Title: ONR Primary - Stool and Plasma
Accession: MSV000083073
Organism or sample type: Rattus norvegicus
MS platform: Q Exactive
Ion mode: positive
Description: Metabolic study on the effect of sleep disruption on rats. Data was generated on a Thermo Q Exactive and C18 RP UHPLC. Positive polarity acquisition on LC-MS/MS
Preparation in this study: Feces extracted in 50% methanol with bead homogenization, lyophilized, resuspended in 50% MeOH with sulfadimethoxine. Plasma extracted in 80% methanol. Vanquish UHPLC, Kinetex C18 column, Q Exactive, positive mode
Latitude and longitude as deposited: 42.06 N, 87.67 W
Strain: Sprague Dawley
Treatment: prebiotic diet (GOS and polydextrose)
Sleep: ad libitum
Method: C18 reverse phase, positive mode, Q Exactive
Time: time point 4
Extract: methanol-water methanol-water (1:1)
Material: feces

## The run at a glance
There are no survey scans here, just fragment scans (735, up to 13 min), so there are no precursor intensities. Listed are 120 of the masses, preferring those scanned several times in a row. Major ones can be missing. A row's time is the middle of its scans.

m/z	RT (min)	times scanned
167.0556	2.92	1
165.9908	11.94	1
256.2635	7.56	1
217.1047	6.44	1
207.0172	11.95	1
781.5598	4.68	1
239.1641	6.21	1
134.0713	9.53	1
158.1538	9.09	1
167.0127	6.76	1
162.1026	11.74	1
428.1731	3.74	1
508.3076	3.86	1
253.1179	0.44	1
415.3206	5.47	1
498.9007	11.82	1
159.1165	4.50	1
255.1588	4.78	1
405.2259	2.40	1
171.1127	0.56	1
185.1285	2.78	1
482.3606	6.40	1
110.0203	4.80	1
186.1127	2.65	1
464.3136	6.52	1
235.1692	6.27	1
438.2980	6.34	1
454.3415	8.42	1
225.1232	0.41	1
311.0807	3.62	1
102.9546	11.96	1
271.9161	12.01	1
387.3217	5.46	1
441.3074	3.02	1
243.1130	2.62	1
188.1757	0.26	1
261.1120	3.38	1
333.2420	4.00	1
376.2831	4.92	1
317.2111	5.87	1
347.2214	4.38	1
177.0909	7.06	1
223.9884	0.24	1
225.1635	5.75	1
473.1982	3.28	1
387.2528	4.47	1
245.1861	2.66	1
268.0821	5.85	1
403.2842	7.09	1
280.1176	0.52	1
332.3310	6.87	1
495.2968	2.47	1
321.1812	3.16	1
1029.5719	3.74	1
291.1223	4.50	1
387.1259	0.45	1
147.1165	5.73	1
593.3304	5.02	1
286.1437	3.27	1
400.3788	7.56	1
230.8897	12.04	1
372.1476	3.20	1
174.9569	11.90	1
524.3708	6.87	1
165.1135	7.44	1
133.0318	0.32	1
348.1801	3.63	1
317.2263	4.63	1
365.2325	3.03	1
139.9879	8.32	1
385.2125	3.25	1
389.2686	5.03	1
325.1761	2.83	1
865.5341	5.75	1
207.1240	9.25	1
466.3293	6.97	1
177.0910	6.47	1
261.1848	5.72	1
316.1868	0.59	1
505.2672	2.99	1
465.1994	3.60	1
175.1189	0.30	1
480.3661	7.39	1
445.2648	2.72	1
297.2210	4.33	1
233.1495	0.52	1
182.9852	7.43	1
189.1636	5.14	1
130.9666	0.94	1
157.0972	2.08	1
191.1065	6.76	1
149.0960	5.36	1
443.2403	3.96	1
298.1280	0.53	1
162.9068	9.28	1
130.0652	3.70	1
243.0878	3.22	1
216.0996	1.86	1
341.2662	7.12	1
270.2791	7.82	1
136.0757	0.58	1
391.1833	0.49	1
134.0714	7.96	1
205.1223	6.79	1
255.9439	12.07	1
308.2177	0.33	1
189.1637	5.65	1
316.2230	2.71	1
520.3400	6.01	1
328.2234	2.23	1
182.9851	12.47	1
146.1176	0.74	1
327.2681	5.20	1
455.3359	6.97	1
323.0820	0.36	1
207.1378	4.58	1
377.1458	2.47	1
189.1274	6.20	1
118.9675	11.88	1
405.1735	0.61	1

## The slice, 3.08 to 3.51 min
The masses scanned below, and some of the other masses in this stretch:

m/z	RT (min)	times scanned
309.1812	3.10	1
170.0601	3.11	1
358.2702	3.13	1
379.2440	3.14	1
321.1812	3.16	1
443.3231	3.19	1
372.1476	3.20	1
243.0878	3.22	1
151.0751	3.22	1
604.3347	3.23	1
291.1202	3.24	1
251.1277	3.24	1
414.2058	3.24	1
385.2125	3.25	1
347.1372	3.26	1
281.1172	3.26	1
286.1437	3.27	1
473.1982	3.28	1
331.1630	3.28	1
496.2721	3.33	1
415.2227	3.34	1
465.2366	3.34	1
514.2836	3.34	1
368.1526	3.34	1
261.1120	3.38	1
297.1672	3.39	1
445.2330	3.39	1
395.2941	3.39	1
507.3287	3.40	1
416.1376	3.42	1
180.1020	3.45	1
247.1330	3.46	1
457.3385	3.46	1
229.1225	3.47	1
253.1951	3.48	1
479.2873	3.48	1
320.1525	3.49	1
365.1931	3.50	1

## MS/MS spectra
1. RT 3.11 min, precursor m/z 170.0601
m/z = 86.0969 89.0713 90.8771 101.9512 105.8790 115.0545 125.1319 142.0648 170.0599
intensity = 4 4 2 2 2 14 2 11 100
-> Composition C11H8NO+; not identified further.
Peak assignments:
115.0545 C9H7+ loss of C2HNO
142.0648 C10H8N+ loss of CO
170.0599 C11H8NO+ (precursor)

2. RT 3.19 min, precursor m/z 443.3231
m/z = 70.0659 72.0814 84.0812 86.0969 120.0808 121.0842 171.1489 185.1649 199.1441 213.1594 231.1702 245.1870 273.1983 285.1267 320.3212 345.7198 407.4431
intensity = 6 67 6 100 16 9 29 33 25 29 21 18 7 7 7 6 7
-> Ion C22H43N4O5+, likely [M+H]+ of C22H42N4O5; structure open. Likely class: Polypeptides.
Peak assignments:
70.0659 C4H8N+
72.0814 C4H10N+
84.0812 C5H10N+
86.0969 C5H12N+
120.0808 C8H10N+
171.1489 C9H19N2O+
185.1649 C10H21N2O+
199.1441 C10H19N2O2+
213.1594 C11H21N2O2+
231.1702 C11H23N2O3+
245.1870 C12H25N2O3+

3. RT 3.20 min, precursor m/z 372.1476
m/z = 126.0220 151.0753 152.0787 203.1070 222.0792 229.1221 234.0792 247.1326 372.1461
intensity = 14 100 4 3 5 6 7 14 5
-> Ion C17H26NO6S+, likely [M+H]+ of C17H25NO6S; structure open.
Peak assignments:
126.0220 C2H8NO3S+
151.0753 C9H11O2+
222.0792 C8H16NO4S+
229.1221 C15H17O2+
234.0792 C9H16NO4S+
247.1326 C15H19O3+
372.1461 C17H26NO6S+ (precursor)
Ranked candidates for C17H25NO6S [M+H]+:
Cc1c(O)cc2c(c1C)OC(C)(CCC(=O)NCCS(=O)(=O)O)CC2 (in silico): 0.20
something else: 0.80

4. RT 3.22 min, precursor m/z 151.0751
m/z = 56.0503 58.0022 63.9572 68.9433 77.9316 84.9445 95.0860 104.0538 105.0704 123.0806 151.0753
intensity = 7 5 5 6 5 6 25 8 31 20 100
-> Composition C9H11O2+; not identified further.
Peak assignments:
95.0860 C7H11+ loss of C2O2
105.0704 C8H9+ loss of CH2O2
123.0806 C8H11O+ loss of CO
151.0753 C9H11O2+ (precursor)
Ranked candidates for C9H10O2 [M+H]+:
CC1=CC(=O)C(C)=C(C)C1=O: 0.11
5,7-dihydrocoumarin, O=c1ccc2c(o1)CCCC2: 0.08
spiro[4.4]non-1-ene-3,4-dione, O=C1C=CC2(CCCC2)C1=O: 0.07
something else: 0.74

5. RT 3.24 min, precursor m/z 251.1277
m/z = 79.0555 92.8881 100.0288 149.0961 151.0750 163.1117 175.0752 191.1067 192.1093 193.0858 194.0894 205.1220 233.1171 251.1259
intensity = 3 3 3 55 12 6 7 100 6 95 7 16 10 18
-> Ion C14H19O4+, likely [M+H]+ of C14H18O4; structure open.
Peak assignments:
149.0961 C10H13O+
151.0750 C9H11O2+
163.1117 C11H15O+ loss of C3H4O3
175.0752 C11H11O2+ loss of C3H8O2
191.1067 C12H15O2+ loss of C2H4O2
193.0858 C11H13O3+ loss of C3H6O
205.1220 C13H17O2+ loss of CH2O2
233.1171 C14H17O3+ loss of H2O
251.1259 C14H19O4+ (precursor)

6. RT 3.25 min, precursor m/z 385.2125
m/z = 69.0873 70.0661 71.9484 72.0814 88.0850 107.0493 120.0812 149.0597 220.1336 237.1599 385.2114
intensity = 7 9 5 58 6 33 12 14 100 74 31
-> Composition C22H29N2O4+; not identified further.
Peak assignments:
70.0661 C4H8N+
72.0814 C4H10N+
107.0493 C7H7O+
120.0812 C8H10N+
149.0597 C9H9O2+
220.1336 C13H18NO2+
237.1599 C13H21N2O2+
385.2114 C22H29N2O4+ (precursor)

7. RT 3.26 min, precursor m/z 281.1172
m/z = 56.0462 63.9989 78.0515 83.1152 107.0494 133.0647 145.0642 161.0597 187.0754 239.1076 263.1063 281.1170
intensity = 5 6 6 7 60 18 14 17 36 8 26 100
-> Composition C18H17O3+; not identified further.
Peak assignments:
107.0494 C7H7O+
133.0647 C9H9O+
145.0642 C10H9O+
161.0597 C10H9O2+
187.0754 C12H11O2+ loss of C6H6O
239.1076 C16H15O2+ loss of C2H2O
263.1063 C18H15O2+ loss of H2O
281.1170 C18H17O3+ (precursor)

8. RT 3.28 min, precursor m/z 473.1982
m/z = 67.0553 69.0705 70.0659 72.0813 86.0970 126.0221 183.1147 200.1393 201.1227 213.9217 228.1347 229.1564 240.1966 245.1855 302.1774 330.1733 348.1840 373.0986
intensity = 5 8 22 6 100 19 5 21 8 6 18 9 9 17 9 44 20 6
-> By mass alone: 86.0970 C5H12N+, 72.0813 C4H10N+, 69.0705 C5H9+. Commonly read as 86.0970 (leucine or isoleucine immonium), though other structures fit.

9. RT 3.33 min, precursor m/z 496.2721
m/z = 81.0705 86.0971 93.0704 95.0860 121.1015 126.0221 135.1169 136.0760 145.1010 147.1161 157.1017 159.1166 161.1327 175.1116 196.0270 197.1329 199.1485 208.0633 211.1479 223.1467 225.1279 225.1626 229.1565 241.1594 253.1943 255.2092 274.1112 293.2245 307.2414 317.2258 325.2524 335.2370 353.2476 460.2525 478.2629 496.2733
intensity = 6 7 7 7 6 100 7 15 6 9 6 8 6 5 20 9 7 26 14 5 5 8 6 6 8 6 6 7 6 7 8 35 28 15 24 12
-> Ion C26H42NO6S+, likely [M+H]+ of C26H41NO6S; structure open. Likely class: Steroids and steroid derivatives.
Peak assignments:
81.0705 C6H9+
86.0971 C5H12N+
93.0704 C7H9+
95.0860 C7H11+
121.1015 C9H13+
126.0221 C2H8NO3S+
135.1169 C10H15+
136.0760 C8H10NO+
145.1010 C11H13+
147.1161 C11H15+
157.1017 C12H13+
159.1166 C12H15+
161.1327 C12H17+
175.1116 C12H15O+
196.0270 C5H10NO5S+
197.1329 C15H17+
199.1485 C15H19+
208.0633 C7H14NO4S+
211.1479 C16H19+
225.1279 C16H17O+
241.1594 C17H21O+
253.1943 C19H25+
274.1112 C12H20NO4S+
307.2414 C23H31+
317.2258 C24H29+
325.2524 C23H33O+
335.2370 C24H31O+
353.2476 C24H33O2+
460.2525 C26H38NO4S+ loss of 2 H2O
478.2629 C26H40NO5S+ loss of H2O
496.2733 C26H42NO6S+ (precursor)

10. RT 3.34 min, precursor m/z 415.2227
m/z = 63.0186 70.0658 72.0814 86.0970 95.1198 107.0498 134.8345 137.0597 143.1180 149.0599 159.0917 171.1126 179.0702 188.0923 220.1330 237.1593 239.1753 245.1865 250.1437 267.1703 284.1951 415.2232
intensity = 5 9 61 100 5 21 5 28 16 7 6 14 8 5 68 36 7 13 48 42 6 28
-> Ion C23H31N2O5+, likely [M+H]+ of C23H30N2O5; structure open.
Peak assignments:
70.0658 C4H8N+
72.0814 C4H10N+
86.0970 C5H12N+
107.0498 C7H7O+
137.0597 C8H9O2+
143.1180 C7H15N2O+
149.0599 C9H9O2+
159.0917 C10H11N2+
171.1126 C8H15N2O2+
179.0702 C10H11O3+
188.0923 C8H14NO4+
220.1330 C13H18NO2+
237.1593 C13H21N2O2+
239.1753 C13H23N2O2+
245.1865 C12H25N2O3+
250.1437 C14H20NO3+
267.1703 C14H23N2O3+
415.2232 C23H31N2O5+ (precursor)
Ranked candidates for C23H30N2O5 [M+H]+:
COc1cc(CCC(=O)NCCCCNC(=O)CCc2ccc(O)cc2)ccc1O (in silico): 0.21
something else: 0.79

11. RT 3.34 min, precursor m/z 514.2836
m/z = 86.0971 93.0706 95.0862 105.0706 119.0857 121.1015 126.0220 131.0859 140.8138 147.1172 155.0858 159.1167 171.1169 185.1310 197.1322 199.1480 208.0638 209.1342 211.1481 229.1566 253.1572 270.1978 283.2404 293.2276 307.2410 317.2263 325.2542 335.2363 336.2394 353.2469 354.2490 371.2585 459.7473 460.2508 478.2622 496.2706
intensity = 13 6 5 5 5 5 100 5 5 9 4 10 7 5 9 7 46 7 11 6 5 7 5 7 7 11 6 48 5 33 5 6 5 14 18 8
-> [M+H]+ of C26H43NO7S; best candidate, uncertain: 7-oxo-taurodeoxycholate, CC(CCC(=O)NCCS(=O)(=O)O)C1CCC2C3C(=O)CC4CC(O)CCC4(C)C3CC(O)C12C. Likely class: Steroids and steroid derivatives.
Peak assignments:
86.0971 C5H12N+
93.0706 C7H9+
95.0862 C7H11+
105.0706 C8H9+
119.0857 C9H11+
121.1015 C9H13+
126.0220 C2H8NO3S+
131.0859 C10H11+
147.1172 C11H15+
155.0858 C12H11+
159.1167 C12H15+
171.1169 C13H15+
197.1322 C15H17+
199.1480 C15H19+
208.0638 C7H14NO4S+
211.1481 C16H19+
307.2410 C23H31+
317.2263 C24H29+
335.2363 C24H31O+
353.2469 C24H33O2+
371.2585 C24H35O3+
460.2508 C26H38NO4S+ loss of 3 H2O
478.2622 C26H40NO5S+ loss of 2 H2O
Ranked candidates for C26H43NO7S [M+H]+:
7-oxo-taurodeoxycholate, CC(CCC(=O)NCCS(=O)(=O)O)C1CCC2C3C(=O)CC4CC(O)CCC4(C)C3CC(O)C12C: 0.51
something else: 0.49

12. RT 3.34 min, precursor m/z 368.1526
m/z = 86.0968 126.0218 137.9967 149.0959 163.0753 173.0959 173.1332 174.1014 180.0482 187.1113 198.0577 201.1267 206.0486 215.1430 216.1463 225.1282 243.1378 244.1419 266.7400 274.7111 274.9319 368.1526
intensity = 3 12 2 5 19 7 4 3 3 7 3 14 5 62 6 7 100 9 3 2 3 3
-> Composition C18H26NO5S+; not identified further.
Peak assignments:
126.0218 C2H8NO3S+
149.0959 C10H13O+
163.0753 C10H11O2+
173.0959 C12H13O+
187.1113 C13H15O+
201.1267 C14H17O+
206.0486 C7H12NO4S+
215.1430 C15H19O+
225.1282 C16H17O+
243.1378 C16H19O2+
368.1526 C18H26NO5S+ (precursor)

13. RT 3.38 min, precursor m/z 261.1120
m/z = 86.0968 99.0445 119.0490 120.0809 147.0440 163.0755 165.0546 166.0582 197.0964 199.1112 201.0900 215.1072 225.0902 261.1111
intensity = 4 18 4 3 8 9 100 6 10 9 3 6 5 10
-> Composition C15H17O4+; not identified further.
Peak assignments:
99.0445 C5H7O2+
119.0490 C8H7O+
147.0440 C9H7O2+
163.0755 C10H11O2+ loss of C5H6O2
165.0546 C9H9O3+ loss of C6H8O
197.0964 C14H13O+ loss of CH2O2 + H2O
199.1112 C14H15O+ loss of CH2O3
215.1072 C14H15O2+ loss of CH2O2
225.0902 C15H13O2+ loss of 2 H2O
261.1111 C15H17O4+ (precursor)

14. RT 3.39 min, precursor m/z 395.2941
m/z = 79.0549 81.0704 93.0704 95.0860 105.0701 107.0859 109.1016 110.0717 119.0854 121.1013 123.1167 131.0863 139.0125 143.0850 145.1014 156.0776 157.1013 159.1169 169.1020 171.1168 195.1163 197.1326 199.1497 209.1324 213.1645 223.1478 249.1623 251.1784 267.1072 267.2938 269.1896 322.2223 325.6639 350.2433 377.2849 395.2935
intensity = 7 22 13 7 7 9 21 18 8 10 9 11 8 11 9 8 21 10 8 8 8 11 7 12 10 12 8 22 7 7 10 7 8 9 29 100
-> Composition C27H39O2+; not identified further. Likely class: Steroids and steroid derivatives.
Peak assignments:
79.0549 C6H7+
81.0704 C6H9+
93.0704 C7H9+
95.0860 C7H11+
105.0701 C8H9+
107.0859 C8H11+
109.1016 C8H13+
119.0854 C9H11+
121.1013 C9H13+
123.1167 C9H15+
131.0863 C10H11+
143.0850 C11H11+
145.1014 C11H13+
157.1013 C12H13+
159.1169 C12H15+
169.1020 C13H13+
171.1168 C13H15+
195.1163 C15H15+
197.1326 C15H17+
209.1324 C16H17+
213.1645 C16H21+
223.1478 C17H19+
269.1896 C19H25O+
377.2849 C27H37O+ loss of H2O
395.2935 C27H39O2+ (precursor)
Ranked candidates for C27H42O4 [M+H-2H2O]+:
Cryptogenin, CC(CO)CCC(=O)C(C)C1C(=O)CC2C3CC=C4CC(O)CCC4(C)C3CCC21C: 0.09
CC1=C(CCC(C)CO)OC2CC3C4CCC5CC(O)CCC5(C)C4CC(=O)C3(C)C12: 0.03
something else: 0.88

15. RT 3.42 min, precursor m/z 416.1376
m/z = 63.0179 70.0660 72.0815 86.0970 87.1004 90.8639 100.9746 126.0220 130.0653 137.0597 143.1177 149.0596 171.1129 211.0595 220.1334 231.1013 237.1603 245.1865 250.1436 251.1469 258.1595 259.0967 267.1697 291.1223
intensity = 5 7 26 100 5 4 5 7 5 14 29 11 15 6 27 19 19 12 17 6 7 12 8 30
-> By mass alone: 171.1129 C8H15N2O2+, 143.1177 C7H15N2O+, 86.0970 C5H12N+. Commonly read as 86.0970 (leucine or isoleucine immonium), though other structures fit.

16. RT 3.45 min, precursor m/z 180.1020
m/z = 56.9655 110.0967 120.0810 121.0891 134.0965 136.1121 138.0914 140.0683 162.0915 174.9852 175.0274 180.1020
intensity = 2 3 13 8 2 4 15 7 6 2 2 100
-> Composition C10H14NO2+; not identified further.
Peak assignments:
110.0967 C7H12N+ loss of C3H2O2
120.0810 C8H10N+ loss of C2H4O2
121.0891 C8H11N+•
134.0965 C9H12N+ loss of CH2O2
136.1121 C9H14N+ loss of CO2
138.0914 C8H12NO+ loss of C2H2O
162.0915 C10H12NO+ loss of H2O
180.1020 C10H14NO2+ (precursor)

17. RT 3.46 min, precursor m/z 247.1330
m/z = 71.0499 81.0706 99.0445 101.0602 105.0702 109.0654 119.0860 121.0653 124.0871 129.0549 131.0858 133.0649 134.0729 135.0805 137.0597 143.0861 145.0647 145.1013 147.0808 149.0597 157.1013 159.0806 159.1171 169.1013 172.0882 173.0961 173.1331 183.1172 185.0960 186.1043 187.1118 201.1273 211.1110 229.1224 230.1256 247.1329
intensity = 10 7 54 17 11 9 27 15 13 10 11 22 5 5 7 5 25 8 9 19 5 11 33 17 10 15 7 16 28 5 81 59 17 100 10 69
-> Composition C15H19O3+; not identified further.
Peak assignments:
71.0499 C4H7O+
81.0706 C6H9+
99.0445 C5H7O2+
101.0602 C5H9O2+
105.0702 C8H9+
109.0654 C7H9O+
119.0860 C9H11+
121.0653 C8H9O+
129.0549 C6H9O3+
131.0858 C10H11+
133.0649 C9H9O+
135.0805 C9H11O+
137.0597 C8H9O2+
143.0861 C11H11+
145.0647 C10H9O+
145.1013 C11H13+
147.0808 C10H11O+
149.0597 C9H9O2+ loss of C6H10O
157.1013 C12H13+ loss of C3H6O3
159.0806 C11H11O+ loss of C4H8O2
159.1171 C12H15+ loss of C3H4O3
169.1013 C13H13+ loss of C2H6O3
173.0961 C12H13O+ loss of C3H6O2
173.1331 C13H17+ loss of C2H2O3
183.1172 C14H15+ loss of CH2O2 + H2O
185.0960 C13H13O+ loss of C2H6O2
187.1118 C13H15O+ loss of C2H4O2
201.1273 C14H17O+ loss of CH2O2
211.1110 C15H15O+ loss of 2 H2O
229.1224 C15H17O2+ loss of H2O
247.1329 C15H19O3+ (precursor)

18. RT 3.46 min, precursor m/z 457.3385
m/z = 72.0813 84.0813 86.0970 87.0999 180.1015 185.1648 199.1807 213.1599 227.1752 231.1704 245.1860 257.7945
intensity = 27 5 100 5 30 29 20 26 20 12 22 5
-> Ion C23H45N4O5+, likely [M+H]+ of C23H44N4O5; structure open.
Peak assignments:
72.0813 C4H10N+
84.0813 C5H10N+
86.0970 C5H12N+
180.1015 C10H14NO2+
185.1648 C10H21N2O+
199.1807 C11H23N2O+
213.1599 C11H21N2O2+
227.1752 C12H23N2O2+
231.1704 C11H23N2O3+
245.1860 C12H25N2O3+

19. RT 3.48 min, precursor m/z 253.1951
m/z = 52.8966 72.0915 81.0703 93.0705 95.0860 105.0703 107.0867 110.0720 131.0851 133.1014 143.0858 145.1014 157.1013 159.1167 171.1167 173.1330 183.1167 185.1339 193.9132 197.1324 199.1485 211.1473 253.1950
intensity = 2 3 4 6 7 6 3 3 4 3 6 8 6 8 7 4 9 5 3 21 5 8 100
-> Composition C19H25+; not identified further.
Peak assignments:
81.0703 C6H9+
93.0705 C7H9+
95.0860 C7H11+
105.0703 C8H9+
131.0851 C10H11+
133.1014 C10H13+
143.0858 C11H11+
145.1014 C11H13+
157.1013 C12H13+ loss of C7H12
159.1167 C12H15+ loss of C7H10
171.1167 C13H15+ loss of C6H10
173.1330 C13H17+ loss of C6H8
183.1167 C14H15+ loss of C5H10
197.1324 C15H17+ loss of C4H8
199.1485 C15H19+ loss of C4H6
211.1473 C16H19+ loss of C3H6
253.1950 C19H25+ (precursor)

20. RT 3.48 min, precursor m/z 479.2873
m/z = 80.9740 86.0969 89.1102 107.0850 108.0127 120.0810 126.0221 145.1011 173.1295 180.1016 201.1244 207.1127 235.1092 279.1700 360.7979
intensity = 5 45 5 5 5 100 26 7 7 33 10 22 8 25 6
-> Ion C24H39N4O6+, likely [M+H]+ of C24H38N4O6; structure open. Likely class: Polypeptides.
Peak assignments:
86.0969 C5H12N+
107.0850 C8H11+
120.0810 C8H10N+
145.1011 C11H13+
173.1295 C8H17N2O2+
180.1016 C10H14NO2+
201.1244 C9H17N2O3+
207.1127 C11H15N2O2+
279.1700 C15H23N2O3+

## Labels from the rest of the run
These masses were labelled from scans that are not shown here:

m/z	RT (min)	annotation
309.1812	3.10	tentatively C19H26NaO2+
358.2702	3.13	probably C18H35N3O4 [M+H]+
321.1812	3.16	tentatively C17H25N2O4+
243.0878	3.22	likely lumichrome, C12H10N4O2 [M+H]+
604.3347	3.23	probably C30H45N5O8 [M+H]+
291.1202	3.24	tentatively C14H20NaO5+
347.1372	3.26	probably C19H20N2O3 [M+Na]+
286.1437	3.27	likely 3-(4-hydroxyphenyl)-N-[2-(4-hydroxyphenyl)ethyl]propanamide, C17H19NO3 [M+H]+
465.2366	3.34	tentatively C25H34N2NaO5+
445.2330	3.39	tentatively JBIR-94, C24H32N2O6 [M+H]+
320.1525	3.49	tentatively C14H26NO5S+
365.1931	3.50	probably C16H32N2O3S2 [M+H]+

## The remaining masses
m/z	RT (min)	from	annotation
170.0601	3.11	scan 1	C11H8NO+
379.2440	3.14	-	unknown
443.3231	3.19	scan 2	probably C22H42N4O5 [M+H]+
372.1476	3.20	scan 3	probably C17H25NO6S [M+H]+
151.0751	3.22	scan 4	C9H11O2+
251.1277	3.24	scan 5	probably C14H18O4 [M+H]+
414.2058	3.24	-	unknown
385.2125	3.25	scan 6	C22H29N2O4+
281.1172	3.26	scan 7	C18H17O3+
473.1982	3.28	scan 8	unknown
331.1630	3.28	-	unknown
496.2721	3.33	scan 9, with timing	probably [M+H-H2O]+ of the molecule that gives 514.2836 (tentatively 7-oxo-taurodeoxycholate)
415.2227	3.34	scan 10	probably C23H30N2O5 [M+H]+
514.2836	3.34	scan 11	tentatively 7-oxo-taurodeoxycholate, C26H43NO7S [M+H]+
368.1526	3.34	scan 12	C18H26NO5S+
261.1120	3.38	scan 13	C15H17O4+
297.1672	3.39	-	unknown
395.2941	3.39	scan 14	C27H39O2+
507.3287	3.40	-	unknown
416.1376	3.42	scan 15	unknown
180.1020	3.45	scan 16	C10H14NO2+
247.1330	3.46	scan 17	C15H19O3+
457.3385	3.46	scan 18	probably C23H44N4O5 [M+H]+
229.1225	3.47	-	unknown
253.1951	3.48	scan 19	C19H25+
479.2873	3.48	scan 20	probably C24H38N4O6 [M+H]+

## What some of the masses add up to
- At 3.34 min, 2 masses probably come from one molecule, tentatively 7-oxo-taurodeoxycholate (C26H43NO7S): 514.2836 [M+H]+ and 496.2721 [M+H-H2O]+.